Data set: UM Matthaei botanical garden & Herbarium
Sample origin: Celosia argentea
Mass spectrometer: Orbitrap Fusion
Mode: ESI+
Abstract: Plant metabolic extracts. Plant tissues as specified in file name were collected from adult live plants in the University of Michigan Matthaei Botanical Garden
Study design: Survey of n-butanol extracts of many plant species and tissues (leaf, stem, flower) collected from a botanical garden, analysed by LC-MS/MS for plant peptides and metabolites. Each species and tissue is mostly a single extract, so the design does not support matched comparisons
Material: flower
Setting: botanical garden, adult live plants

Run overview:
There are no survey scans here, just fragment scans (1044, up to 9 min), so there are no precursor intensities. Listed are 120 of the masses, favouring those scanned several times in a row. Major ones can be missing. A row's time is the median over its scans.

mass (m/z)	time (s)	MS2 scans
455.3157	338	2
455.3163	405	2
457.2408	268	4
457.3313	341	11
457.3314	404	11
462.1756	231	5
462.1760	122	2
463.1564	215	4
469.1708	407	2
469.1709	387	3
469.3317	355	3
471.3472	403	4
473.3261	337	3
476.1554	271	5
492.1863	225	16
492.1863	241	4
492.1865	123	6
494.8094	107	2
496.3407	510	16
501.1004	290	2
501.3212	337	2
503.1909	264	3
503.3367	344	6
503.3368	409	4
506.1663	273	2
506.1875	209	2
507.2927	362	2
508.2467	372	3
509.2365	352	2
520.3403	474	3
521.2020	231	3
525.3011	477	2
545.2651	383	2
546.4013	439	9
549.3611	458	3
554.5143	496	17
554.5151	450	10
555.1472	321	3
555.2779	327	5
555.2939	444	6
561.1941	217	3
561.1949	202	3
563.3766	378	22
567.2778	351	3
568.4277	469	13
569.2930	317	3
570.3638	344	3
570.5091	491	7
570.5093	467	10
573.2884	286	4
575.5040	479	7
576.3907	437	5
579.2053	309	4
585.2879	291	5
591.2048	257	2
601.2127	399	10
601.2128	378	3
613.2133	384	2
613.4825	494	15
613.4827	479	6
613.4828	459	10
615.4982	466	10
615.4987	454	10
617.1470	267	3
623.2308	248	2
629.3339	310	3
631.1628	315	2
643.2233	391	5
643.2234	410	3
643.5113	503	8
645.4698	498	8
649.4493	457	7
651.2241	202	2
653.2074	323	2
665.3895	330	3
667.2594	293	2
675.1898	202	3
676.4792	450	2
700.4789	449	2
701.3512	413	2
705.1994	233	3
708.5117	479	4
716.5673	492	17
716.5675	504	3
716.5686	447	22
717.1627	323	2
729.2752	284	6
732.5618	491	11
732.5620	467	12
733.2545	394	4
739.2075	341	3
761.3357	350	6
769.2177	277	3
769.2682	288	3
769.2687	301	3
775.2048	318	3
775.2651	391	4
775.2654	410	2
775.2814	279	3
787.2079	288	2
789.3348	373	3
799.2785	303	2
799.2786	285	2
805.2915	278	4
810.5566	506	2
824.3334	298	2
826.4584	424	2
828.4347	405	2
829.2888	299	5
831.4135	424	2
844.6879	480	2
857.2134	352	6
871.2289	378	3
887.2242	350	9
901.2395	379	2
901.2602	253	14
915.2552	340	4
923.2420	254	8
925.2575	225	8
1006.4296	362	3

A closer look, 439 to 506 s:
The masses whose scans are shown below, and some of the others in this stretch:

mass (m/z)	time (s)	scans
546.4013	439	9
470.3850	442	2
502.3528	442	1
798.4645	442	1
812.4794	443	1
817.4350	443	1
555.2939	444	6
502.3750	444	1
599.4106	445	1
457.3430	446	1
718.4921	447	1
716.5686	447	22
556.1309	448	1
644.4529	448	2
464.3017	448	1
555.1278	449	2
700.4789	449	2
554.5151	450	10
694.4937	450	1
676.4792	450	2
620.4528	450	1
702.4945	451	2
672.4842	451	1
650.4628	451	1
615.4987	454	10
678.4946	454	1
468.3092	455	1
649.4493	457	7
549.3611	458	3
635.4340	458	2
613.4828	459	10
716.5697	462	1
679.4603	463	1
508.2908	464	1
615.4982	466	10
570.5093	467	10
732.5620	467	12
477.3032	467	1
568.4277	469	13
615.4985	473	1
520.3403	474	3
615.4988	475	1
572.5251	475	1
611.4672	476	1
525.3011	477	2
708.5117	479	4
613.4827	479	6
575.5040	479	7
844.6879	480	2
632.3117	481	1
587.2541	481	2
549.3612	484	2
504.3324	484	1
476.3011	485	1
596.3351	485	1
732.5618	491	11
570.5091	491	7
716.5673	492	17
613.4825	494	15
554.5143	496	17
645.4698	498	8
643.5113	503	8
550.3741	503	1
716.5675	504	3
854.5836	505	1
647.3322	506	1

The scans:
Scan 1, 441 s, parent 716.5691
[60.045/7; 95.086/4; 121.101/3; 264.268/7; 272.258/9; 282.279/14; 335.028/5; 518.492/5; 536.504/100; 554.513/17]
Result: The ion is C40H78NO9+.
Peaks: 60.045: C2H6NO+; 264.268: C18H34N+; 272.258: C16H34NO2+; 282.279: C18H36NO+; 518.492: C34H64NO2+; 536.504: C34H66NO3+; 554.513: C34H68NO4+

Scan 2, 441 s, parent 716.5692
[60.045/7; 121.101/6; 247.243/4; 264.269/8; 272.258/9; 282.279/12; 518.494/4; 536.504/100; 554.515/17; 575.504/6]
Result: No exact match. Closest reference: HexCer 34:0;O4 ([M+H]+ 734.5777), shifted by -18.0106 (-H2O). (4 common, 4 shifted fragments) Ion formula C40H78NO9+. The formula is firmer than the structure.
Peaks: 247.243: C18H31+; 264.269: C18H34N+; 272.258: C16H34NO2+; 282.279: C18H36NO+; 518.494: C34H64NO2+; 536.504: C34H66NO3+

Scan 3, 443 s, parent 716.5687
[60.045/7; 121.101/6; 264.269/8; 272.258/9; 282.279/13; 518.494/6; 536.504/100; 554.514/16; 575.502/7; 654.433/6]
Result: The ion is C40H78NO9+. Likely class: Sphingolipids.
Peaks: 60.045: C2H6NO+; 121.101: C9H13+; 264.269: C18H34N+; 272.258: C16H34NO2+; 282.279: C18H36NO+; 518.494: C34H64NO2+; 536.504: C34H66NO3+; 554.514: C34H68NO4+

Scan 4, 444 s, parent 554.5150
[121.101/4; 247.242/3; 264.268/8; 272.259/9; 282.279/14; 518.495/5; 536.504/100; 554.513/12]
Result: The ion is C34H68NO4+.
Peaks: 264.268: C18H34N+; 272.259: C16H34NO2+; 282.279: C18H36NO+; 518.495: C34H64NO2+; 536.504: C34H66NO3+; 554.513: C34H68NO4+ precursor

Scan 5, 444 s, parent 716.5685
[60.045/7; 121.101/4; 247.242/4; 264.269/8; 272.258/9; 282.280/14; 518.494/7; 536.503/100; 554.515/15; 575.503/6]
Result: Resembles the [M+H]+ spectrum of HexCer 34:0;O4 (m/z 734.5777); the precursor differs by -H2O. (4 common, 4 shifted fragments) Ion formula C40H78NO9+. Treat the relationship as a lead only.
Peaks: 247.242: C18H31+; 264.269: C18H34N+; 272.258: C16H34NO2+; 282.280: C18H36NO+; 518.494: C34H64NO2+; 536.503: C34H66NO3+

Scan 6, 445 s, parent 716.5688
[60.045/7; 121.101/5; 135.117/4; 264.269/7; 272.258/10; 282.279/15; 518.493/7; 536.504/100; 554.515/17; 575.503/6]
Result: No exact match. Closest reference: HexCer 34:0;O4 ([M+H]+ 734.5777), shifted by -18.0106 (-H2O). (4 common, 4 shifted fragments) Ion formula C40H78NO9+. The formula is firmer than the structure.
Peaks: 264.269: C18H34N+; 272.258: C16H34NO2+; 282.279: C18H36NO+; 518.493: C34H64NO2+; 536.504: C34H66NO3+

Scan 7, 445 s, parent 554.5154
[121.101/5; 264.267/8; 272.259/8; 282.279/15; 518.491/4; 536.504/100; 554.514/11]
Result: The ion is C34H68NO4+. Likely class: Sphingolipids.
Peaks: 121.101: C9H13+; 272.259: C16H34NO2+; 282.279: C18H36NO+; 536.504: C34H66NO3+; 554.514: C34H68NO4+ precursor

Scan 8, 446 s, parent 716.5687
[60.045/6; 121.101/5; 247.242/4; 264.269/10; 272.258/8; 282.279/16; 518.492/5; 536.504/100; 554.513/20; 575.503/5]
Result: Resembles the [M+H]+ spectrum of HexCer 34:0;O4 (m/z 734.5777); the precursor differs by -H2O. (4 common, 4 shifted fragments) Ion formula C40H78NO9+. The formula is firmer than the structure.
Peaks: 247.242: C18H31+; 264.269: C18H34N+; 282.279: C18H36NO+; 518.492: C34H64NO2+; 536.504: C34H66NO3+; 554.513: C34H68NO4+

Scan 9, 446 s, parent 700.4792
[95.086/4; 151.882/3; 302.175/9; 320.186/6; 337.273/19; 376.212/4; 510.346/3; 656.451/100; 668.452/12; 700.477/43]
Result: Tentative formulas, best first: C41H66NO8+, score 0.61. Top candidate: [M+H]+ of C41H65NO8. Under C41H66NO8+: fragments: 668.452 C40H62NO7+, 656.451 C39H62NO7+, 376.212 C21H30NO5+, 337.273 C21H37O3+, 320.186 C18H26NO4+, 302.175 C18H24NO3+. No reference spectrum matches.

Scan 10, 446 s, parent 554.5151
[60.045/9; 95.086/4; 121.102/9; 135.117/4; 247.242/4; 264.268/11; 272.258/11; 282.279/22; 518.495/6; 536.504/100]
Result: The ion is C34H68NO4+.
Peaks: 60.045: C2H6NO+; 95.086: C7H11+; 121.102: C9H13+; 135.117: C10H15+; 247.242: C18H31+; 264.268: C18H34N+; 272.258: C16H34NO2+; 282.279: C18H36NO+; 536.504: C34H66NO3+

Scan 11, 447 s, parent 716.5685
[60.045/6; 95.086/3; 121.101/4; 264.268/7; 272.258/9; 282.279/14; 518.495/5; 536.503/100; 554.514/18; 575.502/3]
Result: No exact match. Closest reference: HexCer 34:0;O4 ([M+H]+ 734.5777), shifted by -18.0106 (-H2O). 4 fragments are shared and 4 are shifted. That gives C40H78NO9+. Reads as water lost: an anhydro form, or an in-source dehydration ion of the same compound. The formula is firmer than the structure.
Peaks: 272.258: C16H34NO2+; 282.279: C18H36NO+; 518.495: C34H64NO2+; 536.503: C34H66NO3+; 554.514: C34H68NO4+

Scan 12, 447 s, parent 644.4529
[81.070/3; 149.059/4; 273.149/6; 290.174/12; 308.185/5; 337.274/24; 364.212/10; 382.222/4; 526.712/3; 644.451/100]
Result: Tentative formulas, best first: C38H62NO7+, score 0.70. Top candidate: [M+H]+ of C38H61NO7. Under C38H62NO7+: assigned ions: 382.222 C20H32NO6+, 364.212 C20H30NO5+, 337.274 C21H37O3+, 308.185 C17H26NO4+, 290.174 C17H24NO3+, 273.149 C17H21O3+, 149.059 C9H9O2+, 81.070 C6H9+. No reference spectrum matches.

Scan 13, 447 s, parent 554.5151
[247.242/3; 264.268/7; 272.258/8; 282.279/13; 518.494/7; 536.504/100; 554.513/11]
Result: The ion is C34H68NO4+.
Peaks: 264.268: C18H34N+; 272.258: C16H34NO2+; 282.279: C18H36NO+; 518.494: C34H64NO2+; 536.504: C34H66NO3+; 554.513: C34H68NO4+ precursor

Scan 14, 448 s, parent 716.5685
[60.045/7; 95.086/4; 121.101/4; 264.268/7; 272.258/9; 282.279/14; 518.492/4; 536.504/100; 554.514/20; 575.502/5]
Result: Level 3: related to HexCer 34:0;O4, with -H2O (-18.0106 Da). (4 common, 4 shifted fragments) That gives C40H78NO9+. The scaffold is a hypothesis.
Peaks: 264.268: C18H34N+; 272.258: C16H34NO2+; 282.279: C18H36NO+; 518.492: C34H64NO2+; 536.504: C34H66NO3+; 554.514: C34H68NO4+

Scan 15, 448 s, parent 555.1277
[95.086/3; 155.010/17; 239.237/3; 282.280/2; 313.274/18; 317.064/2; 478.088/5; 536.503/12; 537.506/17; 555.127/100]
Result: Fragments with one fitting formula: 95.086 C7H11+. No confident formula. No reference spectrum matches.

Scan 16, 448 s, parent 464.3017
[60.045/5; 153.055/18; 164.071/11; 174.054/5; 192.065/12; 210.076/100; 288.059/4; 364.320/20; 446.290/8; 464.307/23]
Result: Ion formula probably C26H42NO6+.
Peaks: 60.045: C2H6NO+; 153.055: C8H9O3+; 164.071: C9H10NO2+; 174.054: C10H8NO2+; 192.065: C10H10NO3+; 210.076: C10H12NO4+; 446.290: C26H40NO5+

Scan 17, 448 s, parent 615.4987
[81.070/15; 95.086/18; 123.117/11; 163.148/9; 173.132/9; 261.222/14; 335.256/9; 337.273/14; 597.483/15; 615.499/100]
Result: Ion C39H67O5+, likely [M+H]+ of C39H66O5; structure open. Likely class: Glycerolipids.
Peaks: 81.070: C6H9+; 95.086: C7H11+; 123.117: C9H15+; 163.148: C12H19+; 173.132: C13H17+; 261.222: C18H29O+; 337.273: C21H37O3+; 615.499: C39H67O5+ precursor

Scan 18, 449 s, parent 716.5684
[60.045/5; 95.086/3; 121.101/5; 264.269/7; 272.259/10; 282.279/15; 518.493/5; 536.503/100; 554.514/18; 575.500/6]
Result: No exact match. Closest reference: HexCer 34:0;O4 ([M+H]+ 734.5777), shifted by -18.0106 (-H2O). (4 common, 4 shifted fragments) That gives C40H78NO9+. The link is tentative.
Peaks: 264.269: C18H34N+; 272.259: C16H34NO2+; 282.279: C18H36NO+; 518.493: C34H64NO2+; 536.503: C34H66NO3+

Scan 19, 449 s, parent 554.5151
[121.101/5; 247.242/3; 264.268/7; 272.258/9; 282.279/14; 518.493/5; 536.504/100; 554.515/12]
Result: The ion is C34H68NO4+.
Peaks: 121.101: C9H13+; 264.268: C18H34N+; 272.258: C16H34NO2+; 282.279: C18H36NO+; 518.493: C34H64NO2+; 536.504: C34H66NO3+; 554.515: C34H68NO4+ precursor

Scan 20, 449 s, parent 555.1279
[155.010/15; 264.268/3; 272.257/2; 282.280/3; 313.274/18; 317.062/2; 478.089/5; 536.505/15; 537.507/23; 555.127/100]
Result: Ion formula probably C31H23O10+. This scan alone may not settle the call.

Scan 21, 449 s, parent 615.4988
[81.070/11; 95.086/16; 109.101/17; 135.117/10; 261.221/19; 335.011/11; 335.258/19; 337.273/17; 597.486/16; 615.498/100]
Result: Ion C39H67O5+, likely [M+H]+ of C39H66O5; structure open.
Peaks: 81.070: C6H9+; 95.086: C7H11+; 109.101: C8H13+; 135.117: C10H15+; 261.221: C18H29O+; 335.258: C21H35O3+; 337.273: C21H37O3+; 597.486: C39H65O4+; 615.498: C39H67O5+ precursor

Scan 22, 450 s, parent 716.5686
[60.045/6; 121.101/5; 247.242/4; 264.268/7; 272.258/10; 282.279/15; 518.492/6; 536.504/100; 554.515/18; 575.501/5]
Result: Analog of HexCer 34:0;O4; mass difference -18.0106, -H2O. (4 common, 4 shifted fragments) Ion formula C40H78NO9+. The link is tentative.
Peaks: 247.242: C18H31+; 264.268: C18H34N+; 272.258: C16H34NO2+; 282.279: C18H36NO+; 518.492: C34H64NO2+; 536.504: C34H66NO3+

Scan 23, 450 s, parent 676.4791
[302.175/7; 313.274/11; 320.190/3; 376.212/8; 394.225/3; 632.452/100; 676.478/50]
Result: Tentative formulas, best first: C31H72N3O8P2+, score 0.76. Under C31H72N3O8P2+: fragments: 632.452 C29H68N3O7P2+, 376.212 C13H36N3O5P2+, 313.274 C19H37O3+, 302.175 C18H24NO3+. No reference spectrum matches.

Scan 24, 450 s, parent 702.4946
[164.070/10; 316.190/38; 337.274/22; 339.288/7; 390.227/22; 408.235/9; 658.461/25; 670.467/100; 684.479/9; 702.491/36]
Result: Tentative formulas, best first: C41H68NO8+, score 0.55. Top candidate: [M+H]+ of C41H67NO8. Under C41H68NO8+: fragment formulas: 670.467 C40H64NO7+, 390.227 C22H32NO5+, 337.274 C21H37O3+, 316.190 C19H26NO3+, 164.070 C9H10NO2+. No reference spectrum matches.

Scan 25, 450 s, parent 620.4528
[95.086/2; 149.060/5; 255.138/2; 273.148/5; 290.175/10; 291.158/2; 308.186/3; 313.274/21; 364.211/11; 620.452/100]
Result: Tentative formulas, best first: C36H62NO7+, score 0.74. Under C36H62NO7+: assigned product ions: 364.211 C20H30NO5+, 313.274 C19H37O3+, 308.186 C17H26NO4+, 291.158 C17H23O4+, 290.175 C17H24NO3+, 273.148 C17H21O3+, 255.138 C17H19O2+, 149.060 C9H9O2+, 95.086 C7H11+. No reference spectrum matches.

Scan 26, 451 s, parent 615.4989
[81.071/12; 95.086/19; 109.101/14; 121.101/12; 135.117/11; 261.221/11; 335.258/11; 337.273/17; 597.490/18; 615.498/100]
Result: Ion C39H67O5+, likely [M+H]+ of C39H66O5; structure open.
Peaks: 81.071: C6H9+; 95.086: C7H11+; 109.101: C8H13+; 121.101: C9H13+; 135.117: C10H15+; 261.221: C18H29O+; 335.258: C21H35O3+; 337.273: C21H37O3+; 615.498: C39H67O5+ precursor

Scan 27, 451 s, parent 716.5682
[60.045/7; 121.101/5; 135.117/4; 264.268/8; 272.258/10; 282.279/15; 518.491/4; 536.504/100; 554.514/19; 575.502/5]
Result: Level 3: related to HexCer 34:0;O4, with -H2O (-18.0106 Da). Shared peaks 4, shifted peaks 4. That gives C40H78NO9+. The formula is firmer than the structure.
Peaks: 264.268: C18H34N+; 272.258: C16H34NO2+; 282.279: C18H36NO+; 536.504: C34H66NO3+; 554.514: C34H68NO4+

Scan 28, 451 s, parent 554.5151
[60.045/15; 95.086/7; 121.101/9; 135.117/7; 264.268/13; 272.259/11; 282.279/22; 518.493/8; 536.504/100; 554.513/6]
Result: The ion is C34H68NO4+.
Peaks: 60.045: C2H6NO+; 95.086: C7H11+; 121.101: C9H13+; 135.117: C10H15+; 264.268: C18H34N+; 272.259: C16H34NO2+; 282.279: C18H36NO+; 518.493: C34H64NO2+; 536.504: C34H66NO3+; 554.513: C34H68NO4+ precursor

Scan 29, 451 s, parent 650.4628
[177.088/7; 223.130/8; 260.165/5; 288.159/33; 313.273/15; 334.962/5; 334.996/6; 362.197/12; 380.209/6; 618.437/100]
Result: Ion formula probably C37H64NO8+.
Peaks: 260.165: C16H22NO2+; 288.159: C17H22NO3+; 313.273: C19H37O3+; 362.197: C20H28NO5+; 618.437: C36H60NO7+

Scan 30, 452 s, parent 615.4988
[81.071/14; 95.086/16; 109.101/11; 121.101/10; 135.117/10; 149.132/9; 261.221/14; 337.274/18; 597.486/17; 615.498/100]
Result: Ion C39H67O5+, likely [M+H]+ of C39H66O5; structure open. Likely class: Glycerolipids.
Peaks: 81.071: C6H9+; 95.086: C7H11+; 109.101: C8H13+; 121.101: C9H13+; 135.117: C10H15+; 149.132: C11H17+; 261.221: C18H29O+; 337.274: C21H37O3+; 615.498: C39H67O5+ precursor

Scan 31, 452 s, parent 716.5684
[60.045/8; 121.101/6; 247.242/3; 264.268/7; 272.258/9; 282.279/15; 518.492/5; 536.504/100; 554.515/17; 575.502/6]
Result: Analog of HexCer 34:0;O4; mass difference -18.0106, -H2O. 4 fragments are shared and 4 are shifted. That gives C40H78NO9+. The formula is firmer than the structure.
Peaks: 247.242: C18H31+; 264.268: C18H34N+; 272.258: C16H34NO2+; 282.279: C18H36NO+; 518.492: C34H64NO2+; 536.504: C34H66NO3+

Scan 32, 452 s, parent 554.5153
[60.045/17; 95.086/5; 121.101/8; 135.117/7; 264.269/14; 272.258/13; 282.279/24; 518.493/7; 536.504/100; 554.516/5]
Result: The ion is C34H68NO4+.
Peaks: 60.045: C2H6NO+; 95.086: C7H11+; 121.101: C9H13+; 135.117: C10H15+; 264.269: C18H34N+; 272.258: C16H34NO2+; 282.279: C18H36NO+; 518.493: C34H64NO2+; 536.504: C34H66NO3+; 554.516: C34H68NO4+ precursor

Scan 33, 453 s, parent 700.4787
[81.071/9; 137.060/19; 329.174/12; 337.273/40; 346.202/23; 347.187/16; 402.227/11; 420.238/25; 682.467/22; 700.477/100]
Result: Ion formula probably C41H66NO8+.
Peaks: 81.071: C6H9+; 137.060: C8H9O2+; 329.174: C20H25O4+; 337.273: C21H37O3+; 346.202: C20H28NO4+; 347.187: C23H25NO2+•; 402.227: C23H32NO5+; 420.238: C23H34NO6+; 682.467: C41H64NO7+; 700.477: C41H66NO8+ precursor

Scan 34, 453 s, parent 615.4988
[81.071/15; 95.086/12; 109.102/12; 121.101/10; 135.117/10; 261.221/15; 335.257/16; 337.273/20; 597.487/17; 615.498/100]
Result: Ion formula probably C39H67O5+.
Peaks: 81.071: C6H9+; 95.086: C7H11+; 109.102: C8H13+; 121.101: C9H13+; 135.117: C10H15+; 261.221: C18H29O+; 335.257: C21H35O3+; 337.273: C21H37O3+; 597.487: C39H65O4+; 615.498: C39H67O5+ precursor

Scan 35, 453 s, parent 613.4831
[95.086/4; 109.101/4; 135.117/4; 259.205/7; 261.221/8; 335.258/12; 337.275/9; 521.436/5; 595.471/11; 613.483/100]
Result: Ion C39H65O5+, likely [M+H]+ of C39H64O5; structure open. Likely class: Glycerolipids.
Peaks: 95.086: C7H11+; 109.101: C8H13+; 135.117: C10H15+; 259.205: C18H27O+; 261.221: C18H29O+; 335.258: C21H35O3+; 337.275: C21H37O3+; 521.436: C36H57O2+; 595.471: C39H63O4+; 613.483: C39H65O5+ precursor

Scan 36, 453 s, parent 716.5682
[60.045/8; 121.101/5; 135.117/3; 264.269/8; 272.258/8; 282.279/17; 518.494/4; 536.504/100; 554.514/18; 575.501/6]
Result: Level 3: related to HexCer 34:0;O4, with -H2O (-18.0106 Da). 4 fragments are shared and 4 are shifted. Ion formula C40H78NO9+. The link is tentative.
Peaks: 264.269: C18H34N+; 272.258: C16H34NO2+; 282.279: C18H36NO+; 518.494: C34H64NO2+; 536.504: C34H66NO3+

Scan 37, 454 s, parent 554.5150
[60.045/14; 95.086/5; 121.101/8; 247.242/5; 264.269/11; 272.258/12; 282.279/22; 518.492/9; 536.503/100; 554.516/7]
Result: The ion is C34H68NO4+.
Peaks: 60.045: C2H6NO+; 95.086: C7H11+; 121.101: C9H13+; 247.242: C18H31+; 264.269: C18H34N+; 272.258: C16H34NO2+; 282.279: C18H36NO+; 518.492: C34H64NO2+; 536.503: C34H66NO3+; 554.516: C34H68NO4+ precursor

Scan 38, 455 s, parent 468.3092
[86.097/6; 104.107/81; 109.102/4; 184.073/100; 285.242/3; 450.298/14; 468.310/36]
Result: lysophosphatidylcholine; LPC 14:0; C22H46NO7P; [M+H]+. Branching and the place of the chain on the backbone are not determined.
Peaks: 86.097: C5H12N+; 104.107: C5H14NO+; 109.102: C8H13+; 184.073: C5H15NO4P+; 450.298: C22H45NO6P+; 468.310: C22H47NO7P+ precursor

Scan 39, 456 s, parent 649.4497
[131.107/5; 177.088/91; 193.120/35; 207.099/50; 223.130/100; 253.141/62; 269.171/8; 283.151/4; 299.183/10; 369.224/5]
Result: Ion formula probably C32H66NaO11+. This ion alone may not settle the call.
Peaks: 131.107: C7H15O2+; 299.183: C14H28NaO5+

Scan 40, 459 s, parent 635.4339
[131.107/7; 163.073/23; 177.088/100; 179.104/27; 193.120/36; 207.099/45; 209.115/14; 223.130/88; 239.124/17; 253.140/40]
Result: Fragments with one fitting formula: 131.107 C7H15O2+. No confident formula. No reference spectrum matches.

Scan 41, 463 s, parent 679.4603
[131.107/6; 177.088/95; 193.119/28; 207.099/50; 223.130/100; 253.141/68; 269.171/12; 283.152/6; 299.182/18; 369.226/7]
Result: [M+Na]+ of C33H68O12, probably PPG (11), CC(O)COC(C)COC(C)COC(C)COC(C)COC(C)COC(C)COC(C)COC(C)COC(C)COC(C)CO. Likely class: Organooxygen compounds. This ion alone may not settle the call.
Peaks: 131.107: C7H15O2+; 299.182: C14H28NaO5+

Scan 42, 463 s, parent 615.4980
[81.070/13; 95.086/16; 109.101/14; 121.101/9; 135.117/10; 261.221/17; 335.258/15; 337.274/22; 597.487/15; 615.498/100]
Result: The ion is C39H67O5+. Likely class: Glycerolipids.
Peaks: 81.070: C6H9+; 95.086: C7H11+; 109.101: C8H13+; 121.101: C9H13+; 135.117: C10H15+; 261.221: C18H29O+; 335.258: C21H35O3+; 337.274: C21H37O3+; 597.487: C39H65O4+; 615.498: C39H67O5+ precursor

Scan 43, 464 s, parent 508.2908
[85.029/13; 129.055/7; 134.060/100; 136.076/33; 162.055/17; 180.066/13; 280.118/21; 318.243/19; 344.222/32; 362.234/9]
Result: Ion C27H42NO8+, likely [M+H]+ of C27H41NO8; structure open.
Possible structures for C27H41NO8 [M+H]+ (probability): CCCCCCCCCCCC(=O)NC(=Cc1ccc(OC2OC(C)C(O)C(O)C2O)cc1)C(=O)O (in silico) 0.19; none of these 0.81
Peaks: 85.029: C4H5O2+; 129.055: C6H9O3+; 134.060: C8H8NO+; 136.076: C8H10NO+; 162.055: C9H8NO2+; 180.066: C9H10NO3+; 280.118: C14H18NO5+; 318.243: C20H32NO2+; 344.222: C21H30NO3+; 362.234: C21H32NO4+

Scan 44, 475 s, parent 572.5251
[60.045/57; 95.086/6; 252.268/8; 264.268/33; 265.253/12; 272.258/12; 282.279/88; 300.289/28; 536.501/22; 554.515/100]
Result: A weak lead: Cer 34:0;O4, C34H69NO5, [M+H]+.
Peaks: 60.045: C2H6NO+; 95.086: C7H11+; 252.268: C17H34N+; 264.268: C18H34N+; 265.253: C18H33O+; 272.258: C16H34NO2+; 282.279: C18H36NO+; 300.289: C18H38NO2+; 554.515: C34H68NO4+

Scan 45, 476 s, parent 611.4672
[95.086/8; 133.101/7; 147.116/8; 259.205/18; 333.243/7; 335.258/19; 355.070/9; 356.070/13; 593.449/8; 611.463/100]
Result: Fragments with one fitting formula: 147.116 C11H15+, 133.101 C10H13+, 95.086 C7H11+. No confident formula. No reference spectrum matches.

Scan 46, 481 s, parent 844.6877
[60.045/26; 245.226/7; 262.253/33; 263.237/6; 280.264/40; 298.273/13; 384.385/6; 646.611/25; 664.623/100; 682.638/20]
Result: Ion C48H94NO10+, likely [M+H]+ of C48H93NO10; structure open. Likely class: Sphingolipids.
Peaks: 60.045: C2H6NO+; 245.226: C18H29+; 262.253: C18H32N+; 263.237: C18H31O+; 280.264: C18H34NO+; 298.273: C18H36NO2+; 384.385: C24H50NO2+; 646.611: C42H80NO3+; 664.623: C42H82NO4+

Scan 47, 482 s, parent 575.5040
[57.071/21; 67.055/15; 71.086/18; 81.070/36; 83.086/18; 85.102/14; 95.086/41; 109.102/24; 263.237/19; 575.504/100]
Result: The ion is C37H67O4+.
Peaks: 57.071: C4H9+; 67.055: C5H7+; 71.086: C5H11+; 81.070: C6H9+; 83.086: C6H11+; 85.102: C6H13+; 95.086: C7H11+; 109.102: C8H13+; 263.237: C18H31O+; 575.504: C37H67O4+ precursor

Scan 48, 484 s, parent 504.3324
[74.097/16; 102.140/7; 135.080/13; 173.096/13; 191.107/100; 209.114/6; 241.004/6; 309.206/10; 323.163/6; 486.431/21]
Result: Ion C29H46NO6+, likely [M+NH4]+ of C29H42O6; structure open. Likely class: Benzene and substituted derivatives.
Peaks: 135.080: C9H11O+; 173.096: C12H13O+; 191.107: C12H15O2+; 309.206: C18H29O4+

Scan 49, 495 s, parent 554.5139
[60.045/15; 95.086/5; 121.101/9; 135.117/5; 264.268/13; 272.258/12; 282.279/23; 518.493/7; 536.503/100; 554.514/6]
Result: The ion is C34H68NO4+. Likely class: Sphingolipids.
Peaks: 60.045: C2H6NO+; 95.086: C7H11+; 121.101: C9H13+; 135.117: C10H15+; 264.268: C18H34N+; 272.258: C16H34NO2+; 282.279: C18H36NO+; 518.493: C34H64NO2+; 536.503: C34H66NO3+; 554.514: C34H68NO4+ precursor

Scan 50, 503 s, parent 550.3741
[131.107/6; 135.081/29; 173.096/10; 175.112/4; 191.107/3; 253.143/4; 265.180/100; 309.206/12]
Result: The ion is C31H52NO7+.
Peaks: 131.107: C7H15O2+; 135.081: C9H11O+; 173.096: C12H13O+; 253.143: C14H21O4+; 265.180: C16H25O3+; 309.206: C18H29O4+

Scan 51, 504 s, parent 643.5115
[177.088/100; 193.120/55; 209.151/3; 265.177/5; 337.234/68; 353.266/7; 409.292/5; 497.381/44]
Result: Tentative formulas, best first: C35H72NaO8+, score 0.24. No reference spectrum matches.

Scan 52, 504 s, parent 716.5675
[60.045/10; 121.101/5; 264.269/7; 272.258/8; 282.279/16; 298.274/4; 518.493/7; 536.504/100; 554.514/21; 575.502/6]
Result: Level 3: related to HexCer 34:0;O4, with -H2O (-18.0106 Da). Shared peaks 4, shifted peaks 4. That gives C40H78NO9+. The scaffold is a hypothesis.
Peaks: 264.269: C18H34N+; 272.258: C16H34NO2+; 282.279: C18H36NO+; 518.493: C34H64NO2+; 536.504: C34H66NO3+; 554.514: C34H68NO4+

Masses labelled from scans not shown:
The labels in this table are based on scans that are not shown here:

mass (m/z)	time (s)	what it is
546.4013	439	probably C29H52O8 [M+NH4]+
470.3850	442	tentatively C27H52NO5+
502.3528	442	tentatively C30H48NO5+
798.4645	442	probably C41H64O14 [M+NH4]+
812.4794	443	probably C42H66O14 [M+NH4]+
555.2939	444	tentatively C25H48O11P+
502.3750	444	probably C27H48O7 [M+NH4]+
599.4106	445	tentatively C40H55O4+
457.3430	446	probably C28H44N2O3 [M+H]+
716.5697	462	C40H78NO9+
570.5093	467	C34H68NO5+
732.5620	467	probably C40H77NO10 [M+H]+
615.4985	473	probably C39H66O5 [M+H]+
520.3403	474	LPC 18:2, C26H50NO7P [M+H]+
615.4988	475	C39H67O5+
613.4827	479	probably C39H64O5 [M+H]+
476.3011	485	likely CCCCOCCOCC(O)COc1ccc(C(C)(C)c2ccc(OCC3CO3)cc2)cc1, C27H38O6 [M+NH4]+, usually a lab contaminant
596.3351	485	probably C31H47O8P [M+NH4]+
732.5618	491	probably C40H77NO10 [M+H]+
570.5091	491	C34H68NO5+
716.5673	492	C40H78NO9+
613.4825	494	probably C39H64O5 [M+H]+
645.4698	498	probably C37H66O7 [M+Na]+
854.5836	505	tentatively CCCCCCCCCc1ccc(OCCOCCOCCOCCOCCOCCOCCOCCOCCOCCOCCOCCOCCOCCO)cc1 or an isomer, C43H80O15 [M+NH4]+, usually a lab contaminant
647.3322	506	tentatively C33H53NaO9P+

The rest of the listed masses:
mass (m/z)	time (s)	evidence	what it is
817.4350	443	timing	probably [M+Na]+ of the molecule that gives 812.4794 (C42H66O14)
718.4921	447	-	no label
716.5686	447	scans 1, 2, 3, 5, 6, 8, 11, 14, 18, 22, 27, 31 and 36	C40H78NO9+
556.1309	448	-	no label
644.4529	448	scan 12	no label
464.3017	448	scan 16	tentatively C26H42NO6+
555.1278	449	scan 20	tentatively C31H23O10+
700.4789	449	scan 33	tentatively C41H66NO8+
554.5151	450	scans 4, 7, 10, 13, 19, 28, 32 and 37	C34H68NO4+
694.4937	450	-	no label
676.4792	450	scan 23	no label
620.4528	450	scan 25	no label
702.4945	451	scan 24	no label
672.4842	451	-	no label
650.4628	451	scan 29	tentatively C37H64NO8+
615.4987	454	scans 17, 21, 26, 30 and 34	probably C39H66O5 [M+H]+
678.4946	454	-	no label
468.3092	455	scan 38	LPC 14:0, C22H46NO7P [M+H]+
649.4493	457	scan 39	tentatively C32H66NaO11+
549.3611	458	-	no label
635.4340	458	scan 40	no label
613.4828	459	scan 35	probably C39H64O5 [M+H]+
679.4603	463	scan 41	likely PPG (11), C33H68O12 [M+Na]+, usually a lab contaminant
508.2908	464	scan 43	probably C27H41NO8 [M+H]+
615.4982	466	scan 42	C39H67O5+
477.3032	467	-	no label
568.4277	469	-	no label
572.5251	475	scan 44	tentatively Cer 34:0;O4, C34H69NO5 [M+H]+
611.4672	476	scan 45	no label
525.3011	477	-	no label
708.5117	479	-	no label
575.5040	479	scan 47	C37H67O4+
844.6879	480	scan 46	probably C48H93NO10 [M+H]+
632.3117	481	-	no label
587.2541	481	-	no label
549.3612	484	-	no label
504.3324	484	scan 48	probably C29H42O6 [M+NH4]+
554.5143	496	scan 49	C34H68NO4+
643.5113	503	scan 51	no label
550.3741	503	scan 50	C31H52NO7+
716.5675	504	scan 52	C40H78NO9+

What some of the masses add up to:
- At 443 s, 2 masses probably come from one molecule, C42H66O14: 812.4794 [M+NH4]+ and 817.4350 [M+Na]+.